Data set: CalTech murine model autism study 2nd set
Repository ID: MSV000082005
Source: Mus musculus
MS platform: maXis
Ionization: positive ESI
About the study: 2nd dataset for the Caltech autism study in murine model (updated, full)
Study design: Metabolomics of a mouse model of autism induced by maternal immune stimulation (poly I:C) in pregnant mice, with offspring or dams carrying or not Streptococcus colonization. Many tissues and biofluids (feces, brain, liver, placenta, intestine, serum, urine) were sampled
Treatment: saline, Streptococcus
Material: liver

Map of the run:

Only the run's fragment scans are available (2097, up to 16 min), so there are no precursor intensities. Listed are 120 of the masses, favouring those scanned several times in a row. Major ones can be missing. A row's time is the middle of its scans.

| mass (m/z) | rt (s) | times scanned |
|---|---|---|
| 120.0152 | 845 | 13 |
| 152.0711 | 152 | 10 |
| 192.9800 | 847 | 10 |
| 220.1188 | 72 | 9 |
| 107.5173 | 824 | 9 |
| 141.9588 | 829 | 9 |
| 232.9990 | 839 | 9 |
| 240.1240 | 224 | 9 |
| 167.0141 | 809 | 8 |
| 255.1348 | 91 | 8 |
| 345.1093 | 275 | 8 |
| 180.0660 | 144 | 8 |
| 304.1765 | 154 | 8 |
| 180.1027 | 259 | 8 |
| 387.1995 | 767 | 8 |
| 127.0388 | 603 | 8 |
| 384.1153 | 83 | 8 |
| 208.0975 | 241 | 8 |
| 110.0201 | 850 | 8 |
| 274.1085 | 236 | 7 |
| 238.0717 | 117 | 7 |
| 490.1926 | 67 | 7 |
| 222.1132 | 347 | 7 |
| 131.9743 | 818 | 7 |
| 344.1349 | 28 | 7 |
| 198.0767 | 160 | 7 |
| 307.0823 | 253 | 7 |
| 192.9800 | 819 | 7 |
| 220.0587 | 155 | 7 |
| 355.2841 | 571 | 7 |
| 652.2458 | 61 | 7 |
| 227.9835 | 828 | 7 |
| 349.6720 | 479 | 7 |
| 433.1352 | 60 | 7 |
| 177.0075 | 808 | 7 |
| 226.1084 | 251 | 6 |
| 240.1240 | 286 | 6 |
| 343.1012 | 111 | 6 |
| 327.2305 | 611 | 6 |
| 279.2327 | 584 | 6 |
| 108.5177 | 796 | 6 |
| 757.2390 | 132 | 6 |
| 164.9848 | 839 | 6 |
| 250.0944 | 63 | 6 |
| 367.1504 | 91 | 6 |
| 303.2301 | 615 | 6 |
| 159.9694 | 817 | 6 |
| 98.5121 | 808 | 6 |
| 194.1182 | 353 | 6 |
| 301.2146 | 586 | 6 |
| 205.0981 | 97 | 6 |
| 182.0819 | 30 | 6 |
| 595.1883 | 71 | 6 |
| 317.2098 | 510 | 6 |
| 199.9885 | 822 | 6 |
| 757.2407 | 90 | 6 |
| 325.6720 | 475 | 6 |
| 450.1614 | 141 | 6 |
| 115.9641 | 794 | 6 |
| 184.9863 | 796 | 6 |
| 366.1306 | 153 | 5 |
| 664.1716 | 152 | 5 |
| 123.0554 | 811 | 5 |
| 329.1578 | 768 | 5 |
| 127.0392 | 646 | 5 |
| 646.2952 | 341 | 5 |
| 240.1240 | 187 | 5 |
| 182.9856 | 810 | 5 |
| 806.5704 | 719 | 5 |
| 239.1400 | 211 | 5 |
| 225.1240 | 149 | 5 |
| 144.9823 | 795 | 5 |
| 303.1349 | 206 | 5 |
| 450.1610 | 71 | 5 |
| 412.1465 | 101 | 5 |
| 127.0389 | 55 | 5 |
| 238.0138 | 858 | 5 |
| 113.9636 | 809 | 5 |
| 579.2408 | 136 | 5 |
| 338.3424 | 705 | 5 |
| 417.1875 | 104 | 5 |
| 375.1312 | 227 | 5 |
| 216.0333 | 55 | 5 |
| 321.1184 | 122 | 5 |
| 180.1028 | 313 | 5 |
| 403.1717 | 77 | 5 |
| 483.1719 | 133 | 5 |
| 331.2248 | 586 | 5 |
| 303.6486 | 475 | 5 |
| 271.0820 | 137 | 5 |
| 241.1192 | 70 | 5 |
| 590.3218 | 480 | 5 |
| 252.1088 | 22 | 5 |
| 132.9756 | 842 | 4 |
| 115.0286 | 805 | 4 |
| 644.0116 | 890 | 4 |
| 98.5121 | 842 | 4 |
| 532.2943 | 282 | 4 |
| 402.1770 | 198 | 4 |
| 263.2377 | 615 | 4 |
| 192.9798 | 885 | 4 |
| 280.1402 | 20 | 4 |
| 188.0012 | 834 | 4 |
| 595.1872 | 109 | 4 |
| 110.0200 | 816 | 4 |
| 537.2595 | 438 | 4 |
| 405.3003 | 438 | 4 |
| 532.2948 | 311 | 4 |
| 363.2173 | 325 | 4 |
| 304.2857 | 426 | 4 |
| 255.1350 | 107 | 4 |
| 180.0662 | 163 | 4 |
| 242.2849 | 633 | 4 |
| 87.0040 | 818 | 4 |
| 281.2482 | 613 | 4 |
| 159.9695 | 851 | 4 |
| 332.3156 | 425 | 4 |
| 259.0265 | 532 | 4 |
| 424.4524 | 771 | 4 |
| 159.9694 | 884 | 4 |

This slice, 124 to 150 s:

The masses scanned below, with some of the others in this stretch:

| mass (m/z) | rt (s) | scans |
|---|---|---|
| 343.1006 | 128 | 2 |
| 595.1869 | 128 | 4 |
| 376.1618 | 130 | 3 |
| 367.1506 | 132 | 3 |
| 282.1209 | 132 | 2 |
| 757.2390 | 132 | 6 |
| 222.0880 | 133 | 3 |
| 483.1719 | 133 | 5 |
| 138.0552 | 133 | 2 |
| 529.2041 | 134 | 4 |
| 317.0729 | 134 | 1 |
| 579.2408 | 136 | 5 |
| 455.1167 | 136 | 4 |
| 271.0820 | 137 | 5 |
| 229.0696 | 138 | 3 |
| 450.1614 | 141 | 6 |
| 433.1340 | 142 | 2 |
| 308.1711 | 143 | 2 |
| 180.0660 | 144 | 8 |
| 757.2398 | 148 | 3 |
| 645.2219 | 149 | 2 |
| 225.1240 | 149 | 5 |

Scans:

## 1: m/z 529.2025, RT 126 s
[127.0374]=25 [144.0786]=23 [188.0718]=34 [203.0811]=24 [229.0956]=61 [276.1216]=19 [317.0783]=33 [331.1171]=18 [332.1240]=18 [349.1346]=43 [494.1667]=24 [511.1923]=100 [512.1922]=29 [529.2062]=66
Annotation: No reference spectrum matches. No confident formula. Neutral losses: H2O to 511.1923, H2O + NH3 to 494.1667.

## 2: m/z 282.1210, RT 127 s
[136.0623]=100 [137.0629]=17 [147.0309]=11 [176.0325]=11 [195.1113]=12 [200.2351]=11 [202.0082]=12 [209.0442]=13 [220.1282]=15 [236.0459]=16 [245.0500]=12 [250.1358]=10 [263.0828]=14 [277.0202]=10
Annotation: Best ion formula, uncertain: C11H16N5O4+. This scan alone may not settle the call. Confidence 0.73.
Peaks: m/z 209.0442 C8H7N3O4+• | m/z 195.1113 C8H13N5O+• | m/z 176.0325 C7H4N4O2+• | m/z 136.0623 C5H6N5+

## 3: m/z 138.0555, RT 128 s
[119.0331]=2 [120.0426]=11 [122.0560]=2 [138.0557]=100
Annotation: Composition C7H8NO2+; not identified further.

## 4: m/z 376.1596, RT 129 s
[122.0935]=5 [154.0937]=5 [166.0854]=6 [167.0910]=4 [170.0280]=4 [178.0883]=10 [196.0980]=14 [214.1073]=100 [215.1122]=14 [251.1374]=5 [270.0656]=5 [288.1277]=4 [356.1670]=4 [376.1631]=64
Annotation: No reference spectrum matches. No confident formula. Neutral losses: C6H10O5 to 214.1073, C6H12O6 to 196.0980.

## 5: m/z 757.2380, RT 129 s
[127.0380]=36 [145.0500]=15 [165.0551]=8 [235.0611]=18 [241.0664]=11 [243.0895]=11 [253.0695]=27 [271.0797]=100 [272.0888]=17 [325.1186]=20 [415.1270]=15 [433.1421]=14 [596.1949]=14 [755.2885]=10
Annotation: Best ion formula, uncertain: C30H45O22+. Confidence 0.63.
Peaks: m/z 596.1949 C24H36O17+• | m/z 415.1270 C18H23O11+ | m/z 272.0888 C12H16O7+• | m/z 253.0695 C12H13O6+ | m/z 235.0611 C12H11O5+ | m/z 165.0551 C9H9O3+ | m/z 145.0500 C6H9O4+ | m/z 127.0380 C6H7O3+

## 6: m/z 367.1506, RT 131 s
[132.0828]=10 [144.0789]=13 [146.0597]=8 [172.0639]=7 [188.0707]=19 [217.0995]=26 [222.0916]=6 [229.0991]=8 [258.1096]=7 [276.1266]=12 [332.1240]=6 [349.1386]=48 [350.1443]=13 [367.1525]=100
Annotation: Best ion formula, uncertain: C17H23N2O7+. Confidence 0.62.
Candidates for C17H22N2O7 [M+H]+, with the chance of each: 0.30 N-(1-Deoxy-1-fructosyl)tryptophan, O=C(O)C(Cc1c[nH]c2ccccc12)NCC1(O)OC(CO)C(O)C1O | 0.07 O=C(O)C(Cc1c[nH]c2ccccc12)NCC1(O)OCC(O)C(O)C1O | 0.05 O=C(O)C(Cc1c[nH]c2ccccc12)NC1(CO)OC(CO)C(O)C1O | 0.58 other
Peaks: m/z 367.1525 C17H23N2O7+ precursor | m/z 349.1386 C17H21N2O6+ (loss of H2O) | m/z 258.1096 C12H18O6+• | m/z 229.0991 C13H13N2O2+ | m/z 222.0916 C15H12NO+ | m/z 188.0707 C11H10NO2+ | m/z 172.0639 C10H8N2O+• | m/z 146.0597 C9H8NO+

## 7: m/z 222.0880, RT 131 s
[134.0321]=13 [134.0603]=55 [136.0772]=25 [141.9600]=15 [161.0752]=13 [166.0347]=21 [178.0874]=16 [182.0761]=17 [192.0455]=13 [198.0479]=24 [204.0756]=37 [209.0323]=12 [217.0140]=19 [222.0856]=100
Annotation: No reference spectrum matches. Ranked ion formulas (unconfirmed): C10H12N3O3+ 0.77. The first would be C10H11N3O3 as [M+H]+. Assuming C10H12N3O3+: fragments: 204.0756 C10H10N3O2+, 136.0772 C8H10NO+, 134.0603 C8H8NO+.

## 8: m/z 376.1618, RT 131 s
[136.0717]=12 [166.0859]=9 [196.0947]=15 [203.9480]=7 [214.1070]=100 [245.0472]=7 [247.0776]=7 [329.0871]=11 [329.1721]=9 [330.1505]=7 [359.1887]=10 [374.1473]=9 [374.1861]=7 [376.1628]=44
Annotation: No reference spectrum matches. No confident formula. Neutral losses: C6H10O5 to 214.1070.

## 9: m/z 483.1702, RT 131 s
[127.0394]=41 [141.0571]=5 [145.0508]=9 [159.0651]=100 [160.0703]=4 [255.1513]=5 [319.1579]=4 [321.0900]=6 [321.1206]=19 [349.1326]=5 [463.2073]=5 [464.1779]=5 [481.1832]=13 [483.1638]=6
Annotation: Likely formula C19H30O14 ([M+H]+, ion C19H31O14+). This scan alone may not settle the call. Confidence 0.82.
Peaks: m/z 349.1326 C11H25O12+ | m/z 321.1206 C13H21O9+ | m/z 159.0651 C7H11O4+ | m/z 145.0508 C6H9O4+ | m/z 127.0394 C6H7O3+

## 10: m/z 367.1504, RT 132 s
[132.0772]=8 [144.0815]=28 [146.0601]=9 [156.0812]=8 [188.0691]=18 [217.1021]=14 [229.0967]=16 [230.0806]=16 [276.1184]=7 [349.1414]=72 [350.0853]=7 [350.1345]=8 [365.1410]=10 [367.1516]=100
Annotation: Best ion formula, uncertain: C17H23N2O7+. Confidence 0.60.
Peaks: m/z 367.1516 C17H23N2O7+ precursor | m/z 349.1414 C17H21N2O6+ (loss of H2O) | m/z 230.0806 C13H12NO3+ | m/z 229.0967 C13H13N2O2+ | m/z 156.0812 C11H10N+ | m/z 146.0601 C9H8NO+ | m/z 144.0815 C10H10N+

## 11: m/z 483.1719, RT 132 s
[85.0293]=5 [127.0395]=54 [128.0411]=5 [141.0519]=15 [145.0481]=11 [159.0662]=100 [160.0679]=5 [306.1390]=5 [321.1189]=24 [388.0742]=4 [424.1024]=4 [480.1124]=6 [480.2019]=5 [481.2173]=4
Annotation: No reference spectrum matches. No confident formula. Neutral losses: C6H10O5 to 321.1189, C12H20O10 to 159.0662.

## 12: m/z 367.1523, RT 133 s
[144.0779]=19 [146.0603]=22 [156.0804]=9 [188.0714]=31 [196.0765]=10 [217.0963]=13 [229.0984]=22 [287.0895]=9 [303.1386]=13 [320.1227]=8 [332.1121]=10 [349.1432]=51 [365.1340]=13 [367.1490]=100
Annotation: Likely formula C17H22N2O7 ([M+H]+, ion C17H23N2O7+). This scan alone may not settle the call. Confidence 0.77.
Candidates for C17H22N2O7 [M+H]+, with the chance of each: 0.37 1-beta-D-Glucopyranosyl-L-tryptophan, NC(Cc1cn(C2OC(CO)C(O)C(O)C2O)c2ccccc12)C(=O)O | 0.07 O=C(O)C(Cc1c[nH]c2ccccc12)NCC(=O)C(O)C(O)C(O)CO | 0.04 N-(1-Deoxy-1-fructosyl)tryptophan, O=C(O)C(Cc1c[nH]c2ccccc12)NCC1(O)OC(CO)C(O)C1O | 0.52 other
Peaks: m/z 367.1490 C17H23N2O7+ precursor | m/z 332.1121 C17H18NO6+ (loss of H2O + NH3) | m/z 287.0895 C11H15N2O7+ (loss of C6H8) | m/z 229.0984 C13H13N2O2+ | m/z 217.0963 C12H13N2O2+ | m/z 196.0765 C13H10NO+ | m/z 188.0714 C11H10NO2+ | m/z 156.0804 C11H10N+ | m/z 146.0603 C9H8NO+

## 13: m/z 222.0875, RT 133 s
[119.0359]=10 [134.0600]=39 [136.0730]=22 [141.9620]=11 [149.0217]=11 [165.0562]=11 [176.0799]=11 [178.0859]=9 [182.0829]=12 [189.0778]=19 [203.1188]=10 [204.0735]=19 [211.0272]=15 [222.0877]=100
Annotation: Best ion formula, uncertain: C10H12N3O3+.

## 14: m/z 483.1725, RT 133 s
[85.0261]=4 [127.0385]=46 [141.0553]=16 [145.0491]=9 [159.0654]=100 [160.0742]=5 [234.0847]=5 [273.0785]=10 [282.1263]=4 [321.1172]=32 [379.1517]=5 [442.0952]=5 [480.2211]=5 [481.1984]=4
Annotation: Likely formula C19H30O14 ([M+H]+, ion C19H31O14+). Confidence 0.84.
Peaks: m/z 321.1172 C13H21O9+ | m/z 159.0654 C7H11O4+ | m/z 145.0491 C6H9O4+ | m/z 141.0553 C7H9O3+ | m/z 127.0385 C6H7O3+

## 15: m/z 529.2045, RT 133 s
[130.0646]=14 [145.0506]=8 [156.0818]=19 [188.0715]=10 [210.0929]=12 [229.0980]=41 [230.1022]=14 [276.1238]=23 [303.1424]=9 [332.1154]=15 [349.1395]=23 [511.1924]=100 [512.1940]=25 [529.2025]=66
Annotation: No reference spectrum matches. Ranked ion formulas (unconfirmed): C23H33N2O12+ 0.36. Neutral losses: H2O to 511.1924, C6H12O6 to 349.1395. Fragments with one fitting formula: 156.0818 C11H10N+.

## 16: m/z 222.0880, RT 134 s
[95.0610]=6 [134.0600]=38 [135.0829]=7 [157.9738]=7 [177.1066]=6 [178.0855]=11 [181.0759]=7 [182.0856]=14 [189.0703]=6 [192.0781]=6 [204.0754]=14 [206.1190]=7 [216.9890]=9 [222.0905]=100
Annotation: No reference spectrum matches. No confident formula. Neutral losses: CH2O to 192.0781. Fragments with one fitting formula: 95.0610 C5H7N2+.

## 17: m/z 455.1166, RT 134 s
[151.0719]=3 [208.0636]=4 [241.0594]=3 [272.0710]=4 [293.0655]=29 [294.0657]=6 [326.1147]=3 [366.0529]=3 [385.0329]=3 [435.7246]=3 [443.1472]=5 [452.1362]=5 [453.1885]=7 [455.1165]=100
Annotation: Likely formula C18H24O12 ([M+Na]+, ion C18H24NaO12+).

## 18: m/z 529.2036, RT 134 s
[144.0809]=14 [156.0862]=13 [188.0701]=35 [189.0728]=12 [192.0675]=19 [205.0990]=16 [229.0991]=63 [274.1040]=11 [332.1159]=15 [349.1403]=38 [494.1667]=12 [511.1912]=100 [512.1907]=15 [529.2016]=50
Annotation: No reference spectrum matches. No confident formula. Neutral losses: H2O to 511.1912, H2O + NH3 to 494.1667, C6H12O6 to 349.1403, C12H20O10 to 205.0990. Fragments with one fitting formula: 144.0809 C10H10N+.

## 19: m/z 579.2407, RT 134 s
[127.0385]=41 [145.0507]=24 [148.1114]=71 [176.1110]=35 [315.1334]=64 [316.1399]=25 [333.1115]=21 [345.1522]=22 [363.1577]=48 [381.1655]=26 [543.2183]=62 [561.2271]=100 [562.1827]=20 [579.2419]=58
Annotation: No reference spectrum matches. No confident formula. Neutral losses: 2 H2O to 543.2183.

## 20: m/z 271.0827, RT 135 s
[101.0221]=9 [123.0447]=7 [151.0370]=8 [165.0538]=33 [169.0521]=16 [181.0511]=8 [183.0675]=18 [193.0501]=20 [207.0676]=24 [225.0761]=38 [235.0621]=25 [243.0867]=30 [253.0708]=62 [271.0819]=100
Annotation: Composition C12H15O7+; not identified further. Confidence 0.98.
Peaks: m/z 271.0819 C12H15O7+ precursor | m/z 253.0708 C12H13O6+ (loss of H2O) | m/z 243.0867 C11H15O6+ (loss of CO) | m/z 235.0621 C12H11O5+ (loss of 2 H2O) | m/z 225.0761 C11H13O5+ (loss of CH2O2) | m/z 193.0501 C10H9O4+ (loss of C2H6O3) | m/z 181.0511 C9H9O4+ (loss of C3H6O3) | m/z 165.0538 C9H9O3+ | m/z 123.0447 C7H7O2+

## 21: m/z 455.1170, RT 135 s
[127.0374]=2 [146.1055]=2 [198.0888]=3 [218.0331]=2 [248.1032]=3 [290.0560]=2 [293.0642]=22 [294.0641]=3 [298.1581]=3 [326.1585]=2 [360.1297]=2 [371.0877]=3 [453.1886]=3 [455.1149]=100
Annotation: Best ion formula, uncertain: C18H24NaO12+. Confidence 0.60.
Candidates for C18H24O12 [M+Na]+, with the chance of each: 0.20 Griselinoside, COC(=O)C1=COC(OC2OC(CO)C(O)C(O)C2O)C2C(C(=O)OC)CC(=O)C12 | 0.08 Asperulosidic acid, CC(=O)OCC1=CC(O)C2C(C(=O)O)=COC(OC3OC(CO)C(O)C(O)C3O)C12 | 0.72 other
Peaks: m/z 455.1149 C18H24NaO12+ precursor | m/z 293.0642 C12H14NaO7+ | m/z 198.0888 C10H14O4+• | m/z 127.0374 C4H8NaO3+

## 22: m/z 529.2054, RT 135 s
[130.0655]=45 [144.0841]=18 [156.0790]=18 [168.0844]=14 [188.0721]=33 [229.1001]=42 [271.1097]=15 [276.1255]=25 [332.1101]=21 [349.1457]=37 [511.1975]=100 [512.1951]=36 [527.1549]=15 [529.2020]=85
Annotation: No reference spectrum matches. Ranked ion formulas (unconfirmed): C27H30N4NaO6+ 0.13. Neutral losses: H2O to 511.1975. Fragments with one fitting formula: 130.0655 C9H8N+. Possible markers: 130.0655 (indole methylene).

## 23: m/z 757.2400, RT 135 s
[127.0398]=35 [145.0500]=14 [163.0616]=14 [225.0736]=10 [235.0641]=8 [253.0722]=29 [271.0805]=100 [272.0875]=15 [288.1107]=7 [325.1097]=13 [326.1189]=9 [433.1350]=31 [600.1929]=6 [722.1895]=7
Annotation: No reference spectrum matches. No confident formula. Neutral losses: C12H20O10 to 433.1350.

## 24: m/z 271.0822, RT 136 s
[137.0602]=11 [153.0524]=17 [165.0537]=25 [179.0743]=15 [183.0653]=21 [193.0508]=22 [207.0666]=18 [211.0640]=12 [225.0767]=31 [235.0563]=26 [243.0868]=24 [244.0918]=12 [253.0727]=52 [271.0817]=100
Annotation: Likely formula C12H14O7 ([M+H]+, ion C12H15O7+). Confidence 0.86.
Peaks: m/z 271.0817 C12H15O7+ precursor | m/z 253.0727 C12H13O6+ (loss of H2O) | m/z 243.0868 C11H15O6+ (loss of CO) | m/z 225.0767 C11H13O5+ (loss of CH2O2) | m/z 207.0666 C11H11O4+ (loss of CH2O2 + H2O) | m/z 193.0508 C10H9O4+ (loss of C2H6O3) | m/z 183.0653 C9H11O4+ (loss of C3H4O3) | m/z 165.0537 C9H9O3+ | m/z 137.0602 C8H9O2+

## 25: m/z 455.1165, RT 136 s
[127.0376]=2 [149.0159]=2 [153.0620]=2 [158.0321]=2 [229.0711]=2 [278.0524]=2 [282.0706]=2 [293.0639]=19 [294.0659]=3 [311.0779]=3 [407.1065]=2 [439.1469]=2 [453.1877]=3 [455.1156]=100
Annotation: Likely formula C18H24O12 ([M+Na]+, ion C18H24NaO12+). This scan alone may not settle the call. Confidence 0.71.
Candidates for C18H24O12 [M+Na]+, with the chance of each: 0.23 Griselinoside, COC(=O)C1=COC(OC2OC(CO)C(O)C(O)C2O)C2C(C(=O)OC)CC(=O)C12 | 0.05 Asperulosidic acid, CC(=O)OCC1=CC(O)C2C(C(=O)O)=COC(OC3OC(CO)C(O)C(O)C3O)C12 | 0.72 other
Peaks: m/z 455.1156 C18H24NaO12+ precursor | m/z 311.0779 C14H15O8+ | m/z 293.0639 C12H14NaO7+ | m/z 282.0706 C11H15NaO7+• | m/z 229.0711 C10H13O6+ | m/z 127.0376 C4H8NaO3+

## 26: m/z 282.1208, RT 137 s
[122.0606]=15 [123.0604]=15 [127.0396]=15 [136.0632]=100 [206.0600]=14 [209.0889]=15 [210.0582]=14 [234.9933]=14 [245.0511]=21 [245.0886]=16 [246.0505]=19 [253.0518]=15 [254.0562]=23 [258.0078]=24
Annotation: Best ion formula, uncertain: C11H16N5O4+.

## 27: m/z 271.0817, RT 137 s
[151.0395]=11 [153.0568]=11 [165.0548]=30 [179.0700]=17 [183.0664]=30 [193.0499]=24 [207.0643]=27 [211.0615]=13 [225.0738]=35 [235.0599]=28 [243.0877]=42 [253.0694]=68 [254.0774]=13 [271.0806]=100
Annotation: Likely formula C12H14O7 ([M+H]+, ion C12H15O7+). Confidence 0.78.
Peaks: m/z 271.0806 C12H15O7+ precursor | m/z 254.0774 C12H14O6+• | m/z 253.0694 C12H13O6+ (loss of H2O) | m/z 243.0877 C11H15O6+ (loss of CO) | m/z 235.0599 C12H11O5+ (loss of 2 H2O) | m/z 211.0615 C10H11O5+ (loss of C2H4O2) | m/z 207.0643 C11H11O4+ (loss of CH2O2 + H2O) | m/z 193.0499 C10H9O4+ (loss of C2H6O3) | m/z 183.0664 C9H11O4+ (loss of C3H4O3) | m/z 179.0700 C10H11O3+ (loss of C2H4O4) | m/z 165.0548 C9H9O3+ | m/z 151.0395 C8H7O3+

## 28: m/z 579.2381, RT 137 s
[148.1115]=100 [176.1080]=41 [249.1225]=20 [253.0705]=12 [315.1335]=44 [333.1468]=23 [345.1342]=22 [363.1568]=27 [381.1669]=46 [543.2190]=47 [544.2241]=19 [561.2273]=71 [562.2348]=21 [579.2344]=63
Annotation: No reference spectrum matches. No confident formula. Neutral losses: H2O to 561.2273, 2 H2O to 543.2190.

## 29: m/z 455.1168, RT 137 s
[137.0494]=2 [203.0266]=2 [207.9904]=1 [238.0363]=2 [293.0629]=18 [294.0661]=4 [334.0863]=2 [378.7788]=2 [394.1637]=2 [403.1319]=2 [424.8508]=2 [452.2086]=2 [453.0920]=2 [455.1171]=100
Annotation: Likely formula C18H24O12 ([M+Na]+, ion C18H24NaO12+). Confidence 0.76.
Candidates for C18H24O12 [M+Na]+, with the chance of each: 0.37 Griselinoside, COC(=O)C1=COC(OC2OC(CO)C(O)C(O)C2O)C2C(C(=O)OC)CC(=O)C12 | 0.07 Asperulosidic acid, CC(=O)OCC1=CC(O)C2C(C(=O)O)=COC(OC3OC(CO)C(O)C(O)C3O)C12 | 0.56 other
Peaks: m/z 455.1171 C18H24NaO12+ precursor | m/z 293.0629 C12H14NaO7+

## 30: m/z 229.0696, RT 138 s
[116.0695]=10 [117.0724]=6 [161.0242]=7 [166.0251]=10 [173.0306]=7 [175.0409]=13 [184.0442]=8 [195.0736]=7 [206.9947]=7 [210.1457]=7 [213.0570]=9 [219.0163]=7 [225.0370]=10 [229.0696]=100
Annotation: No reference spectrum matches. No confident formula.

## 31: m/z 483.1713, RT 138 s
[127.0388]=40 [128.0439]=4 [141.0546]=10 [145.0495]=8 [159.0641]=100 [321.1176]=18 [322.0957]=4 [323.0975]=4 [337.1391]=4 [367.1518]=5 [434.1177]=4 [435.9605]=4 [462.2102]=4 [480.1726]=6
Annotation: Formula C19H21F3N8O4 ([M+H]+), rings plus double bonds: 12. No structure assigned.
Peaks: m/z 145.0495 C6H9O4+ | m/z 141.0546 C7H9O3+ | m/z 127.0388 C6H7O3+

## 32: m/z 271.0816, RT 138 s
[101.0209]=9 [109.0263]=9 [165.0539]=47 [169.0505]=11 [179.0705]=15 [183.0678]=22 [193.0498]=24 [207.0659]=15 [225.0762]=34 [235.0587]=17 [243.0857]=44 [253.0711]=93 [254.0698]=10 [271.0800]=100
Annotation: Composition C12H15O7+; not identified further. Confidence 0.98.
Peaks: m/z 271.0800 C12H15O7+ precursor | m/z 253.0711 C12H13O6+ (loss of H2O) | m/z 243.0857 C11H15O6+ (loss of CO) | m/z 225.0762 C11H13O5+ (loss of CH2O2) | m/z 207.0659 C11H11O4+ (loss of CH2O2 + H2O) | m/z 193.0498 C10H9O4+ (loss of C2H6O3) | m/z 179.0705 C10H11O3+ (loss of C2H4O4) | m/z 169.0505 C8H9O4+ | m/z 165.0539 C9H9O3+

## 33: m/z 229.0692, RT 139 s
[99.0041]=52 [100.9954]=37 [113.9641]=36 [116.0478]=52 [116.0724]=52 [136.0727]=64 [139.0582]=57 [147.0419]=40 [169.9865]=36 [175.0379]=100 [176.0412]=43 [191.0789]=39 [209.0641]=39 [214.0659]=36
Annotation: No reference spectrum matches. No confident formula. Neutral losses: HF to 209.0641, 3 H2O to 175.0379.

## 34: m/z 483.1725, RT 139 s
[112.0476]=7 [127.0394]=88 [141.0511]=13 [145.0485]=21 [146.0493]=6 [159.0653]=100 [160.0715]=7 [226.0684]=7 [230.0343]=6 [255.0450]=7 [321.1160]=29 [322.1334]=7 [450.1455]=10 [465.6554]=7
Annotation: Likely formula C19H30O14 ([M+H]+, ion C19H31O14+). This scan alone may not settle the call. Confidence 0.78.
Peaks: m/z 159.0653 C7H11O4+ | m/z 127.0394 C6H7O3+

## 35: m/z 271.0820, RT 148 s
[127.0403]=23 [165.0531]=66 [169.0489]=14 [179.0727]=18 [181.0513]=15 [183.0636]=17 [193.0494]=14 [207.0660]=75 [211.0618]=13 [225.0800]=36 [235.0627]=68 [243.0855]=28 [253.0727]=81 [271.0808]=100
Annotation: Likely formula C12H14O7 ([M+H]+, ion C12H15O7+). Confidence 0.70.
Peaks: m/z 271.0808 C12H15O7+ precursor | m/z 253.0727 C12H13O6+ (loss of H2O) | m/z 243.0855 C11H15O6+ (loss of CO) | m/z 211.0618 C10H11O5+ (loss of C2H4O2) | m/z 207.0660 C11H11O4+ (loss of CH2O2 + H2O) | m/z 193.0494 C10H9O4+ (loss of C2H6O3) | m/z 181.0513 C9H9O4+ (loss of C3H6O3) | m/z 169.0489 C8H9O4+ | m/z 127.0403 C6H7O3+

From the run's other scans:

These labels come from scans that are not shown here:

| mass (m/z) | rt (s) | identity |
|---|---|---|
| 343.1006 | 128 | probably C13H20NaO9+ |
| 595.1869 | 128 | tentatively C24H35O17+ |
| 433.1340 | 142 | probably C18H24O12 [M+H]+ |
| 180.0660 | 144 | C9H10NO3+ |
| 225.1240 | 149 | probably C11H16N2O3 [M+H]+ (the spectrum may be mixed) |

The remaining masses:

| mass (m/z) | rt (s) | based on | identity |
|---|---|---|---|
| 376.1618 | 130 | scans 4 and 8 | no label |
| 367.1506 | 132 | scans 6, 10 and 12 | probably C17H22N2O7 [M+H]+ |
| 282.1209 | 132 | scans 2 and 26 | tentatively C11H16N5O4+ |
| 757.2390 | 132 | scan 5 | tentatively C30H45O22+ |
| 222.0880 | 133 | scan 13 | tentatively C10H12N3O3+ |
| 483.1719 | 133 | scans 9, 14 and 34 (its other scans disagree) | probably C19H30O14 [M+H]+ |
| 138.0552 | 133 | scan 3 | probably C7H8NO2+ |
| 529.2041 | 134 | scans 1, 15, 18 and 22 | no label |
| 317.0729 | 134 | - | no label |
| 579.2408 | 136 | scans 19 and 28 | no label |
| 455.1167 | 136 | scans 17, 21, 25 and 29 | probably C18H24O12 [M+Na]+ |
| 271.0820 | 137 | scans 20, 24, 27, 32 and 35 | probably C12H14O7 [M+H]+ |
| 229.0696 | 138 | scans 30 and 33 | no label |
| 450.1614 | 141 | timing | probably [M+NH4]+ of the molecule that gives 433.1340 (C18H24O12) |
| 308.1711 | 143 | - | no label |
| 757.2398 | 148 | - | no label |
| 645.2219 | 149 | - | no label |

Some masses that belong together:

- At 142 s, 2 masses probably come from one molecule, C18H24O12: 433.1340 [M+H]+ and 450.1614 [M+NH4]+.